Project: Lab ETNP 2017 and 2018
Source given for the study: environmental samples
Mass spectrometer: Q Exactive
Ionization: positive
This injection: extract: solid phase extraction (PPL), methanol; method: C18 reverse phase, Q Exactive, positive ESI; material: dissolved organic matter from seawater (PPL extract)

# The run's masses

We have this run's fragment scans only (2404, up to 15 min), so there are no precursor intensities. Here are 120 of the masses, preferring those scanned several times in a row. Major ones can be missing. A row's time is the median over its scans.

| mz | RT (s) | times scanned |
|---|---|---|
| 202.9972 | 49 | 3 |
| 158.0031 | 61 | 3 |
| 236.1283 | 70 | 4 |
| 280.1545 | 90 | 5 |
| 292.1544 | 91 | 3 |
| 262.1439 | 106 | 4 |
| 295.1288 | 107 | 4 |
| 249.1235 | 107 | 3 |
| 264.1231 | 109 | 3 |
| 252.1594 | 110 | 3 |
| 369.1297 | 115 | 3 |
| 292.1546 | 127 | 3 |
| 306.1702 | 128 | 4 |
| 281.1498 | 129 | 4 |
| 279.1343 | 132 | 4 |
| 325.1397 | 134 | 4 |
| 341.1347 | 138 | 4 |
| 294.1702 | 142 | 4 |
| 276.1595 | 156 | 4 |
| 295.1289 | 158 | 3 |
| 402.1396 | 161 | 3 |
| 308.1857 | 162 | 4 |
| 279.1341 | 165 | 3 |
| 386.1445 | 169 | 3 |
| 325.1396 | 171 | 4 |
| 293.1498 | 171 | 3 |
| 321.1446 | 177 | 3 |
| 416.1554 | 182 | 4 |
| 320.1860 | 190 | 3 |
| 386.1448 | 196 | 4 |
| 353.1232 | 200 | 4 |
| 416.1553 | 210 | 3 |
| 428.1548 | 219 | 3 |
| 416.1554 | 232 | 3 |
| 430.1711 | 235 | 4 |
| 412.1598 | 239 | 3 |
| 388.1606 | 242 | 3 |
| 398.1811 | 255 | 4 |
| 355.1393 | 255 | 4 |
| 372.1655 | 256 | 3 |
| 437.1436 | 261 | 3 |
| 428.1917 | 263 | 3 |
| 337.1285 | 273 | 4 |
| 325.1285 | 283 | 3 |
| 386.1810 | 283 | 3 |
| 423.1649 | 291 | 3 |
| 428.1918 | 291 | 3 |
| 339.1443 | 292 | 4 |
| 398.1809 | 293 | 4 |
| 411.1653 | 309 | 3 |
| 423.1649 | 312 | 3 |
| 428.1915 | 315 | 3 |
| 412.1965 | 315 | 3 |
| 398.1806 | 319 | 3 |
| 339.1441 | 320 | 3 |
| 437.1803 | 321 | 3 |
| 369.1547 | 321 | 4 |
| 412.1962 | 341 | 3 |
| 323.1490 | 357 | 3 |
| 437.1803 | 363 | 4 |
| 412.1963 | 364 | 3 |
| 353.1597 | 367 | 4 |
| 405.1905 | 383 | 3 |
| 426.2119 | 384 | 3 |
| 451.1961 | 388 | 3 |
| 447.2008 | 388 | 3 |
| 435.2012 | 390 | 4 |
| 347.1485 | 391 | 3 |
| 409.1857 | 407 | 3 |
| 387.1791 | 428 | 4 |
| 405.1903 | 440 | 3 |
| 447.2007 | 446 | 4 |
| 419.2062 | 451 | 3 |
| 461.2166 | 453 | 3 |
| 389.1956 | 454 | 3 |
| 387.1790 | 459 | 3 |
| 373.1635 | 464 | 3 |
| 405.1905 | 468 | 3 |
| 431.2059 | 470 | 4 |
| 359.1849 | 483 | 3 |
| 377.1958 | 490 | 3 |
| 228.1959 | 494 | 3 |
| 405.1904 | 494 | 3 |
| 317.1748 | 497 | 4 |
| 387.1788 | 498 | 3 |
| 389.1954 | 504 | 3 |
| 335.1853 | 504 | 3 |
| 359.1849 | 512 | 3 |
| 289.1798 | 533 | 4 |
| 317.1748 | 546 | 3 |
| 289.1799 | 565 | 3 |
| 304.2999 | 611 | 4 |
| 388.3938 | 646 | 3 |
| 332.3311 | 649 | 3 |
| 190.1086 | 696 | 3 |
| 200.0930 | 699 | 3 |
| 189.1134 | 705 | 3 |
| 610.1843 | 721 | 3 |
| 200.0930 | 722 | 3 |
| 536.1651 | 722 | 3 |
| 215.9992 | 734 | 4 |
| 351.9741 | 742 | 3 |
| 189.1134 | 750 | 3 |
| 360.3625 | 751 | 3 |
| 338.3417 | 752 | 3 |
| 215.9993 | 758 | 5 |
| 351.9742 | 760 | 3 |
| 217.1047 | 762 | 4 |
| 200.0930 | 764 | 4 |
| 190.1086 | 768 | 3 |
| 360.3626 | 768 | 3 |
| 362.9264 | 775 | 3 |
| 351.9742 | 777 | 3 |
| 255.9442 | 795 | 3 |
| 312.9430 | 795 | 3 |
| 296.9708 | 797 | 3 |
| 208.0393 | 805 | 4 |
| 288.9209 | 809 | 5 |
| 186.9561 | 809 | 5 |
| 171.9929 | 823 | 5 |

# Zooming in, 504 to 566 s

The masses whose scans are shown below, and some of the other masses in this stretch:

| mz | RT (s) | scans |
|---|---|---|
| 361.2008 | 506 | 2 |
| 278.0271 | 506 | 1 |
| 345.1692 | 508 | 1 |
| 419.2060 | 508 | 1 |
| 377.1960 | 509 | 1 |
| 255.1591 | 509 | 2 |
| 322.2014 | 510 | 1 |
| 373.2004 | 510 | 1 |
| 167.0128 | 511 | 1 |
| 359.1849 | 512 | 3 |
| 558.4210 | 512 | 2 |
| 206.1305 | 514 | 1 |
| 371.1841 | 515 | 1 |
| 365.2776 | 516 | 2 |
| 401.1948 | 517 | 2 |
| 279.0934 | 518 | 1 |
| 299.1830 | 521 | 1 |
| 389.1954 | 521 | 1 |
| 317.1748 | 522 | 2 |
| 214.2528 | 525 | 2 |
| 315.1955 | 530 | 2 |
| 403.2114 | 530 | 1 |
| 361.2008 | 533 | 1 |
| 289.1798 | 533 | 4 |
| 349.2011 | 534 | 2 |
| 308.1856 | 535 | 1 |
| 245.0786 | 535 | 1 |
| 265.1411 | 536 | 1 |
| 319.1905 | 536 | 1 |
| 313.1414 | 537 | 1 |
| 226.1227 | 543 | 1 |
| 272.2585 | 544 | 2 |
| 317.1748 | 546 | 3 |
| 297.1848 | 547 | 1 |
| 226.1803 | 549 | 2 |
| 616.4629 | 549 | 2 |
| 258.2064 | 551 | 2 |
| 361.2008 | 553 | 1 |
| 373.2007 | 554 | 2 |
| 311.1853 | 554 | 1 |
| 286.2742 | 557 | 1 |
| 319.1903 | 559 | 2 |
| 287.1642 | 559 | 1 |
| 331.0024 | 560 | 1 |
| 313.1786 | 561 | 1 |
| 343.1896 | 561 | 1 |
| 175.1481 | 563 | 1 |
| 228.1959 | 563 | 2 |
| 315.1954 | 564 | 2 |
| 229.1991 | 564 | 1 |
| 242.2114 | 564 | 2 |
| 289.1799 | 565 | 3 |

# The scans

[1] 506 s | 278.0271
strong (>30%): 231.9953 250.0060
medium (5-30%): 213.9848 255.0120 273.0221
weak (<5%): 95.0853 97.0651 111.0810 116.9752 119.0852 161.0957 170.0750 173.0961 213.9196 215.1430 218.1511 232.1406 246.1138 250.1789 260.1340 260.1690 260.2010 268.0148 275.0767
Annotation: Likely metal adduct ion. Estimated probability 0.59.

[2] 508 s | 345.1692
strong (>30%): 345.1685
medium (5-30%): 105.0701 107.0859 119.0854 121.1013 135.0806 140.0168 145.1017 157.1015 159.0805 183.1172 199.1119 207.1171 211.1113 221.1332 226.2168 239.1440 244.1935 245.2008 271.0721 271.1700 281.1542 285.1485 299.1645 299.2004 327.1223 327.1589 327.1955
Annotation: Composition C20H25O5+; not identified further. Estimated probability 0.91.
Peak formulas, by exact mass: 105.0701 = C8H9+ | 107.0859 = C8H11+ | 119.0854 = C9H11+ | 121.1013 = C9H13+ | 135.0806 = C9H11O+ | 145.1017 = C11H13+ | 157.1015 = C12H13+ | 159.0805 = C11H11O+ | 183.1172 = C14H15+ | 199.1119 = C14H15O+ | 207.1171 = C16H15+ | 211.1113 = C15H15O+ | 221.1332 = C17H17+ | 239.1440 = C17H19O+ | 271.1700 = C18H23O2+ | 281.1542 = C19H21O2+ | 285.1485 = C18H21O3+ | 299.1645 = C19H23O3+ | 327.1589 = C20H23O4+ | 345.1685 = C20H25O5+ (precursor)

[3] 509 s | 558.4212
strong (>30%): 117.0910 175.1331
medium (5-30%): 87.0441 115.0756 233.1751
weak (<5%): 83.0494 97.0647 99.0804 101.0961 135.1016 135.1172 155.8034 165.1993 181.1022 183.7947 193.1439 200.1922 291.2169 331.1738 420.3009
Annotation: [M+NH4]+ of C27H56O10; best candidate, uncertain: PPG (9), CC(O)COC(C)COC(C)COC(C)COC(C)COC(C)COC(C)COC(C)COC(C)CO. Estimated probability 0.66. Likely class: Organooxygen compounds.
Chance of each structure for C27H56O10 [M+NH4]+: PPG (9), CC(O)COC(C)COC(C)COC(C)COC(C)COC(C)COC(C)COC(C)COC(C)CO 0.66 | other 0.34
Peak formulas, by exact mass: 83.0494 = C5H7O+ | 87.0441 = C4H7O2+ | 99.0804 = C6H11O+ | 115.0756 = C6H11O2+ | 117.0910 = C6H13O2+ | 175.1331 = C9H19O3+ | 233.1751 = C12H25O4+

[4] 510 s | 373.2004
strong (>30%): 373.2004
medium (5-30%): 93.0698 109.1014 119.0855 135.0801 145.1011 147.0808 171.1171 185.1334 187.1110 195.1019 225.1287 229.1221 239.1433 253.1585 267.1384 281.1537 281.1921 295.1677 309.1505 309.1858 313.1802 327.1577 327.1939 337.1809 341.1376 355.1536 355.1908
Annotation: Ion formula probably C22H29O5+. Estimated probability 0.82.
Peak formulas, by exact mass: 93.0698 = C7H9+ | 109.1014 = C8H13+ | 119.0855 = C9H11+ | 135.0801 = C9H11O+ | 145.1011 = C11H13+ | 147.0808 = C10H11O+ | 171.1171 = C13H15+ | 185.1334 = C14H17+ | 187.1110 = C13H15O+ | 195.1019 = C11H15O3+ | 229.1221 = C15H17O2+ | 239.1433 = C17H19O+ | 253.1585 = C18H21O+ | 267.1384 = C18H19O2+ | 281.1537 = C19H21O2+ | 309.1858 = C21H25O2+ | 313.1802 = C20H25O3+ | 337.1809 = C22H25O3+ | 355.1908 = C22H27O4+ | 373.2004 = C22H29O5+ (precursor)

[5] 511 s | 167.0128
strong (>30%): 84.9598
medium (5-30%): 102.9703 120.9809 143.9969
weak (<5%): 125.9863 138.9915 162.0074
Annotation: Likely inorganic or metal-containing ion. Estimated probability 0.80.

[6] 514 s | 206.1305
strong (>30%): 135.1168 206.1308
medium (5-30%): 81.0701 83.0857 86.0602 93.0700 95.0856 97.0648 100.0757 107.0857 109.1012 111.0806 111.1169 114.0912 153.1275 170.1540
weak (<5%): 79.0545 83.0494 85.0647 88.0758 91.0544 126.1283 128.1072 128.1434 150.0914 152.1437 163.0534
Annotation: Ion formula probably C10H21ClNO+. Estimated probability 0.80.
Peak formulas, by exact mass: 79.0545 = C6H7+ | 81.0701 = C6H9+ | 83.0494 = C5H7O+ | 83.0857 = C6H11+ | 86.0602 = C4H8NO+ | 88.0758 = C4H10NO+ | 93.0700 = C7H9+ | 95.0856 = C7H11+ | 97.0648 = C6H9O+ | 100.0757 = C5H10NO+ | 107.0857 = C8H11+ | 109.1012 = C8H13+ | 111.0806 = C7H11O+ | 111.1169 = C8H15+ | 114.0912 = C6H12NO+ | 128.1072 = C7H14NO+ | 128.1434 = C8H18N+ | 170.1540 = C10H20NO+ | 206.1308 = C10H21ClNO+ (precursor)

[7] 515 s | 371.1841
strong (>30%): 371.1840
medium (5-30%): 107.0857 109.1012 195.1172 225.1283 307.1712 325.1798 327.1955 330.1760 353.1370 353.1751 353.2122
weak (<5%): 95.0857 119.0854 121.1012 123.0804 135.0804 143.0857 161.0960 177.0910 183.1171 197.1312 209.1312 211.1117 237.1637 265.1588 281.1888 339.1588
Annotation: Ion formula probably C20H28NaO5+. This ion alone may not settle the call. Estimated probability 0.69.
Peak formulas, by exact mass: 95.0857 = C7H11+ | 107.0857 = C8H11+ | 109.1012 = C8H13+ | 119.0854 = C9H11+ | 121.1012 = C9H13+ | 123.0804 = C8H11O+ | 135.0804 = C9H11O+ | 143.0857 = C11H11+ | 161.0960 = C11H13O+ | 177.0910 = C11H13O2+ | 183.1171 = C14H15+ | 195.1172 = C15H15+ | 211.1117 = C15H15O+ | 225.1283 = C16H17O+ | 237.1637 = C18H21+ | 265.1588 = C19H21O+ | 371.1840 = C20H28NaO5+ (precursor)

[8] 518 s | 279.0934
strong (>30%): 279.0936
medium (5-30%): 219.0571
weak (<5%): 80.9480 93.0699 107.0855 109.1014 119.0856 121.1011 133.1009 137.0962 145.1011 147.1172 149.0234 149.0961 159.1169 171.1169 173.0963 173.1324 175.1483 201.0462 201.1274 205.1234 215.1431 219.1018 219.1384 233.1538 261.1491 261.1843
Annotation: Composition C18H16OP+; not identified further.

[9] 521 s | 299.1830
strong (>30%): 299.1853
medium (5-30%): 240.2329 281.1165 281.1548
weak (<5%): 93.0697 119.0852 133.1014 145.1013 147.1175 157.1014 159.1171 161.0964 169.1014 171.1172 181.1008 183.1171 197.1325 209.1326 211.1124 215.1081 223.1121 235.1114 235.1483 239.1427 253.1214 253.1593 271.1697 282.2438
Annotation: By mass alone: 171.1172 C13H15+, 169.1014 C13H13+, 159.1171 C12H15+, 157.1014 C12H13+, 145.1013 C11H13+, 133.1014 C10H13+, 119.0852 C9H11+, 93.0697 C7H9+. No formula scored well. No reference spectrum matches.

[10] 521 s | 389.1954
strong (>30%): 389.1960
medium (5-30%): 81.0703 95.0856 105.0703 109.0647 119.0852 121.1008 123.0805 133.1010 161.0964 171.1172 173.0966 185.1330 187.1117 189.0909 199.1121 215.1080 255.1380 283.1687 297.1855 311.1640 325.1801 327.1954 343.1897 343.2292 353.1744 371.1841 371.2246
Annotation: Composition C22H29O6+; not identified further. Estimated probability 0.96.
Peak formulas, by exact mass: 81.0703 = C6H9+ | 95.0856 = C7H11+ | 105.0703 = C8H9+ | 109.0647 = C7H9O+ | 119.0852 = C9H11+ | 121.1008 = C9H13+ | 123.0805 = C8H11O+ | 133.1010 = C10H13+ | 161.0964 = C11H13O+ | 171.1172 = C13H15+ | 173.0966 = C12H13O+ | 185.1330 = C14H17+ | 187.1117 = C13H15O+ | 189.0909 = C12H13O2+ | 199.1121 = C14H15O+ | 255.1380 = C17H19O2+ | 283.1687 = C19H23O2+ | 297.1855 = C20H25O2+ | 311.1640 = C20H23O3+ | 325.1801 = C21H25O3+ | 327.1954 = C21H27O3+ | 343.1897 = C21H27O4+ | 353.1744 = C22H25O4+ | 389.1960 = C22H29O6+ (precursor)

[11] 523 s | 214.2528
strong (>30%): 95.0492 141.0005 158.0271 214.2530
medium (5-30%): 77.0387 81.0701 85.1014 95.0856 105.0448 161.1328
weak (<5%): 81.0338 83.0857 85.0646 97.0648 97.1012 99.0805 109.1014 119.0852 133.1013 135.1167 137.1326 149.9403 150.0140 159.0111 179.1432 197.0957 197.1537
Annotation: Ion formula probably C14H32N+. Much of the strong signal is not assigned to this ion.

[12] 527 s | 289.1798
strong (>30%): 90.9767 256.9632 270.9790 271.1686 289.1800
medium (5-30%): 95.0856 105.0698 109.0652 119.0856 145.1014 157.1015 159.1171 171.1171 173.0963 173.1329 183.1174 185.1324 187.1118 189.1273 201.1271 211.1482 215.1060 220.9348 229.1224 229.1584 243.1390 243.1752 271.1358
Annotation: Composition C18H25O3+; not identified further. Estimated probability 1.00.
Peak formulas, by exact mass: 95.0856 = C7H11+ | 105.0698 = C8H9+ | 109.0652 = C7H9O+ | 119.0856 = C9H11+ | 145.1014 = C11H13+ | 157.1015 = C12H13+ | 159.1171 = C12H15+ | 171.1171 = C13H15+ | 173.0963 = C12H13O+ | 173.1329 = C13H17+ | 183.1174 = C14H15+ | 185.1324 = C14H17+ | 187.1118 = C13H15O+ | 189.1273 = C13H17O+ | 201.1271 = C14H17O+ | 211.1482 = C16H19+ | 215.1060 = C14H15O2+ | 229.1224 = C15H17O2+ | 229.1584 = C16H21O+ | 243.1390 = C16H19O2+ | 243.1752 = C17H23O+ | 271.1686 = C18H23O2+ | 289.1800 = C18H25O3+ (precursor)

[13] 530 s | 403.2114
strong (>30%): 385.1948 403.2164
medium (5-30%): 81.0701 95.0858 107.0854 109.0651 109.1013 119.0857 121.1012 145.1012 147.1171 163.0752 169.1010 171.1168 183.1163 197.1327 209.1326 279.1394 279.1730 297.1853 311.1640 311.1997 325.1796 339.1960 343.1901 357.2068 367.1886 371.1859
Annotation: Neutral losses: CH4O to 371.1859, CH2O2 to 357.2068, C2H4O2 to 343.1901, CH2O2 + H2O to 339.1960. By mass alone: 171.1168 C13H15+, 169.1010 C13H13+, 147.1171 C11H15+, 145.1012 C11H13+, 121.1012 C9H13+, 119.0857 C9H11+, 109.1013 C8H13+, 109.0651 C7H9O+, 107.0854 C8H11+, 95.0858 C7H11+, 81.0701 C6H9+. No formula scored well. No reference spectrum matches.

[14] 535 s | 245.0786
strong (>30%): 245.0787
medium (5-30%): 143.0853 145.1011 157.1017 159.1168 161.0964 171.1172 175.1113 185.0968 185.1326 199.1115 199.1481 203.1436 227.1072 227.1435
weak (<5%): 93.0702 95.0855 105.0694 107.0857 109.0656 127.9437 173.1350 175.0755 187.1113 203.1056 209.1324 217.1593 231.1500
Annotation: Ion C12H14NaO4+, likely [M+Na]+ of C12H14O4; structure open.

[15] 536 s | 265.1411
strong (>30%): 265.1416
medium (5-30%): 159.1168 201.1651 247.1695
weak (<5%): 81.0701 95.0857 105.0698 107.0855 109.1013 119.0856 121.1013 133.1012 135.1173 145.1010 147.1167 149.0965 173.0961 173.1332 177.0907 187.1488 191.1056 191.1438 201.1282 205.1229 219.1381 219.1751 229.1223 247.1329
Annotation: Ion formula probably C13H22NaO4+. Estimated probability 0.68.
Peak formulas, by exact mass: 81.0701 = C6H9+ | 95.0857 = C7H11+ | 105.0698 = C8H9+ | 107.0855 = C8H11+ | 109.1013 = C8H13+ | 119.0856 = C9H11+ | 121.1013 = C9H13+ | 133.1012 = C10H13+ | 135.1173 = C10H15+ | 145.1010 = C11H13+ | 147.1167 = C11H15+ | 149.0965 = C10H13O+ | 159.1168 = C12H15+ | 173.0961 = C12H13O+ | 173.1332 = C13H17+ | 177.0907 = C11H13O2+ | 191.1438 = C13H19O+ | 205.1229 = C13H17O2+ | 265.1416 = C13H22NaO4+ (precursor)

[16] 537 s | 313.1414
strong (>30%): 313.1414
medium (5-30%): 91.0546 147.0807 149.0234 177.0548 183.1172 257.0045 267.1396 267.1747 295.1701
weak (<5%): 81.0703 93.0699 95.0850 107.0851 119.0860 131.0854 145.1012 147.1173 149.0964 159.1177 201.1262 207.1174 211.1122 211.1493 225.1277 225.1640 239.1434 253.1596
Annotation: By mass alone: 149.0964 C10H13O+, 147.1173 C11H15+, 145.1012 C11H13+, 131.0854 C10H11+, 119.0860 C9H11+, 93.0699 C7H9+, 91.0546 C7H7+, 81.0703 C6H9+. Commonly read as 91.0546 (benzyl or tropylium), though other structures fit. No formula scored well. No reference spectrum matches.

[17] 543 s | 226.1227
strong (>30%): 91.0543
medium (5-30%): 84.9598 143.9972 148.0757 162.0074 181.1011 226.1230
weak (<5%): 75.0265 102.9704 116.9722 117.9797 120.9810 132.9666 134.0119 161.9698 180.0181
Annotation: Ion formula probably C15H16NO+. Estimated probability 0.82.
Peak formulas, by exact mass: 91.0543 = C7H7+ | 148.0757 = C9H10NO+ | 181.1011 = C14H13+ | 226.1230 = C15H16NO+ (precursor)

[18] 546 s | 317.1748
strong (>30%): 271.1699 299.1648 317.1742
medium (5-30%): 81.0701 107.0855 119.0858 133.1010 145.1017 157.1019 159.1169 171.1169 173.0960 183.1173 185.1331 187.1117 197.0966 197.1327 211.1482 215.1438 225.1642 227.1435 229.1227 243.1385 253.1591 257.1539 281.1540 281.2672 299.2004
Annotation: Ion C19H25O4+, likely [M+H]+ of C19H24O4; structure open. Estimated probability 0.73.
Peak formulas, by exact mass: 81.0701 = C6H9+ | 107.0855 = C8H11+ | 119.0858 = C9H11+ | 133.1010 = C10H13+ | 145.1017 = C11H13+ | 157.1019 = C12H13+ | 159.1169 = C12H15+ | 171.1169 = C13H15+ | 173.0960 = C12H13O+ | 183.1173 = C14H15+ | 185.1331 = C14H17+ | 187.1117 = C13H15O+ | 197.0966 = C14H13O+ | 197.1327 = C15H17+ | 211.1482 = C16H19+ | 215.1438 = C15H19O+ | 225.1642 = C17H21+ | 227.1435 = C16H19O+ | 229.1227 = C15H17O2+ | 243.1385 = C16H19O2+ | 253.1591 = C18H21O+ | 257.1539 = C17H21O2+ | 271.1699 = C18H23O2+ | 281.1540 = C19H21O2+ | 299.1648 = C19H23O3+ | 317.1742 = C19H25O4+ (precursor)

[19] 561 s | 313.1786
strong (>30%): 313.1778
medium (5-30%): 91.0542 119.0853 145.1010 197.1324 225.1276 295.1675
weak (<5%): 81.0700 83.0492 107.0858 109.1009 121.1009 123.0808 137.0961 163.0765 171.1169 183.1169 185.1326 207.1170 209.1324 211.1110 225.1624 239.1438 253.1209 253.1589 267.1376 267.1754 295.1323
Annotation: Neutral losses: H2O to 295.1675, C2H6O to 267.1376. By mass alone: 171.1169 C13H15+, 145.1010 C11H13+, 137.0961 C9H13O+, 123.0808 C8H11O+, 121.1009 C9H13+, 119.0853 C9H11+, 109.1009 C8H13+, 107.0858 C8H11+, 91.0542 C7H7+, 83.0492 C5H7O+, 81.0700 C6H9+. Commonly read as 91.0542 (benzyl or tropylium), though other structures fit. No formula scored well. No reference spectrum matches.

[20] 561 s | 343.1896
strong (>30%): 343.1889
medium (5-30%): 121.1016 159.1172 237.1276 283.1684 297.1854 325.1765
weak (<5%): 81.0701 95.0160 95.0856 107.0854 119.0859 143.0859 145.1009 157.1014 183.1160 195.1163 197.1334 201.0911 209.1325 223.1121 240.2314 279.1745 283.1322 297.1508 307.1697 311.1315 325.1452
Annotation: Ion formula probably C21H27O4+. This scan alone may not settle the call. Estimated probability 0.89.
Peak formulas, by exact mass: 81.0701 = C6H9+ | 95.0856 = C7H11+ | 107.0854 = C8H11+ | 119.0859 = C9H11+ | 121.1016 = C9H13+ | 143.0859 = C11H11+ | 145.1009 = C11H13+ | 157.1014 = C12H13+ | 159.1172 = C12H15+ | 183.1160 = C14H15+ | 195.1163 = C15H15+ | 197.1334 = C15H17+ | 201.0911 = C13H13O2+ | 209.1325 = C16H17+ | 223.1121 = C16H15O+ | 237.1276 = C17H17O+ | 279.1745 = C20H23O+ | 283.1322 = C18H19O3+ | 297.1854 = C20H25O2+ | 307.1697 = C21H23O2+ | 343.1889 = C21H27O4+ (precursor)

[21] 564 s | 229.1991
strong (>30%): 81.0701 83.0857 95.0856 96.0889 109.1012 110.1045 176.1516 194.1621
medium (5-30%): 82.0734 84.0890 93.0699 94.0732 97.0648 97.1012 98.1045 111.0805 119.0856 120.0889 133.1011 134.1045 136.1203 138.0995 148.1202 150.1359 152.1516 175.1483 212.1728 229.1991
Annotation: Composition C13H26NO2+; not identified further. What was isolated is the M+1 isotope of that ion.

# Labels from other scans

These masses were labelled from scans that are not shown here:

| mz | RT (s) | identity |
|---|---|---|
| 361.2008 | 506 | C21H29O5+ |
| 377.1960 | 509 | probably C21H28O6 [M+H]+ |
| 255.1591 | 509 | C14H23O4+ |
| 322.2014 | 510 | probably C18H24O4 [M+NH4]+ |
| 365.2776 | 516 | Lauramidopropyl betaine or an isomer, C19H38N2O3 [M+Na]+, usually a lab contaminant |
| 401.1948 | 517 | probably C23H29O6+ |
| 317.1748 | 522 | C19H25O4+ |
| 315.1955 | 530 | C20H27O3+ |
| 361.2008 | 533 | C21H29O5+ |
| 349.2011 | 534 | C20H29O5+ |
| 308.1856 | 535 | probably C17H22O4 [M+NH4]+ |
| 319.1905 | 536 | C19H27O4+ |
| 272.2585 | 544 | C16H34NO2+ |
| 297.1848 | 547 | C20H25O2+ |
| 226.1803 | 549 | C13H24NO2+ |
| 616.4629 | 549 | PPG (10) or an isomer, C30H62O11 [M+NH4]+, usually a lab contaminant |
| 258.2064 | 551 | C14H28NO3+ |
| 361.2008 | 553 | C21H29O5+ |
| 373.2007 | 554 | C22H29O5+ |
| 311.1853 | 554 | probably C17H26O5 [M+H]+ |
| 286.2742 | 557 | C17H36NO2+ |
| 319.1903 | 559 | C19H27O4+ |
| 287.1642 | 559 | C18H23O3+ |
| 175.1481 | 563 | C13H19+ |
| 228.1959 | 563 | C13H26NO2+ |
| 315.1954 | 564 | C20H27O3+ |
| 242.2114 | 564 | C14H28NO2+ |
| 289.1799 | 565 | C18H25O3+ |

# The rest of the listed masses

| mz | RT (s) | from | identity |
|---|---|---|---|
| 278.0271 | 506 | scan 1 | probably a metal adduct ion |
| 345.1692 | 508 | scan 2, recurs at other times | C20H25O5+ (perhaps background, or a peak's tail) |
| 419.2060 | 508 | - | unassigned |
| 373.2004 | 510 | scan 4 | tentatively C22H29O5+ |
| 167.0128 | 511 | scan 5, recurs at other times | probably an inorganic or metal-containing ion (perhaps background, or a peak's tail) |
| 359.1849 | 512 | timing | probably [M+H-H2O]+ of the molecule that gives 377.1960 (C21H28O6) |
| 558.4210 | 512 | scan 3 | tentatively PPG (9), C27H56O10 [M+NH4]+, usually a lab contaminant |
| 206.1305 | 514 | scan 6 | tentatively C10H21ClNO+ |
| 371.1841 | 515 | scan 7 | tentatively C20H28NaO5+ |
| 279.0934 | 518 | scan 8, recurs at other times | probably C18H16OP+ (perhaps background, or a peak's tail) |
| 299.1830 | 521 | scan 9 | unassigned |
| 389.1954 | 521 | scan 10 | C22H29O6+ |
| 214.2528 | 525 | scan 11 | tentatively C14H32N+ (the spectrum may be mixed) |
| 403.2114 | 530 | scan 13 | unassigned |
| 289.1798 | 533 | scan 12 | C18H25O3+ |
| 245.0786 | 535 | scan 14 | probably C12H14O4 [M+Na]+ |
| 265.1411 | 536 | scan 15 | tentatively C13H22NaO4+ |
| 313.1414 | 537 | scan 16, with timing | probably [M+Na]+ of the molecule that gives 308.1856 (C17H22O4) |
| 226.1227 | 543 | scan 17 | tentatively C15H16NO+ |
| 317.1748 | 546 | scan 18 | probably C19H24O4 [M+H]+ |
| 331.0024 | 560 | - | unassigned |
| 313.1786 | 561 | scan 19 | unassigned |
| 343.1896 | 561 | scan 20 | tentatively C21H27O4+ |
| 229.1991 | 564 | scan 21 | perhaps an isotope peak of C13H26NO2+ |

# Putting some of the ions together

- At 509 s, 2 masses probably come from one molecule, C21H28O6: 377.1960 [M+H]+ and 359.1849 [M+H-H2O]+.
- At 535 s, 2 masses probably come from one molecule, C17H22O4: 308.1856 [M+NH4]+ and 313.1414 [M+Na]+.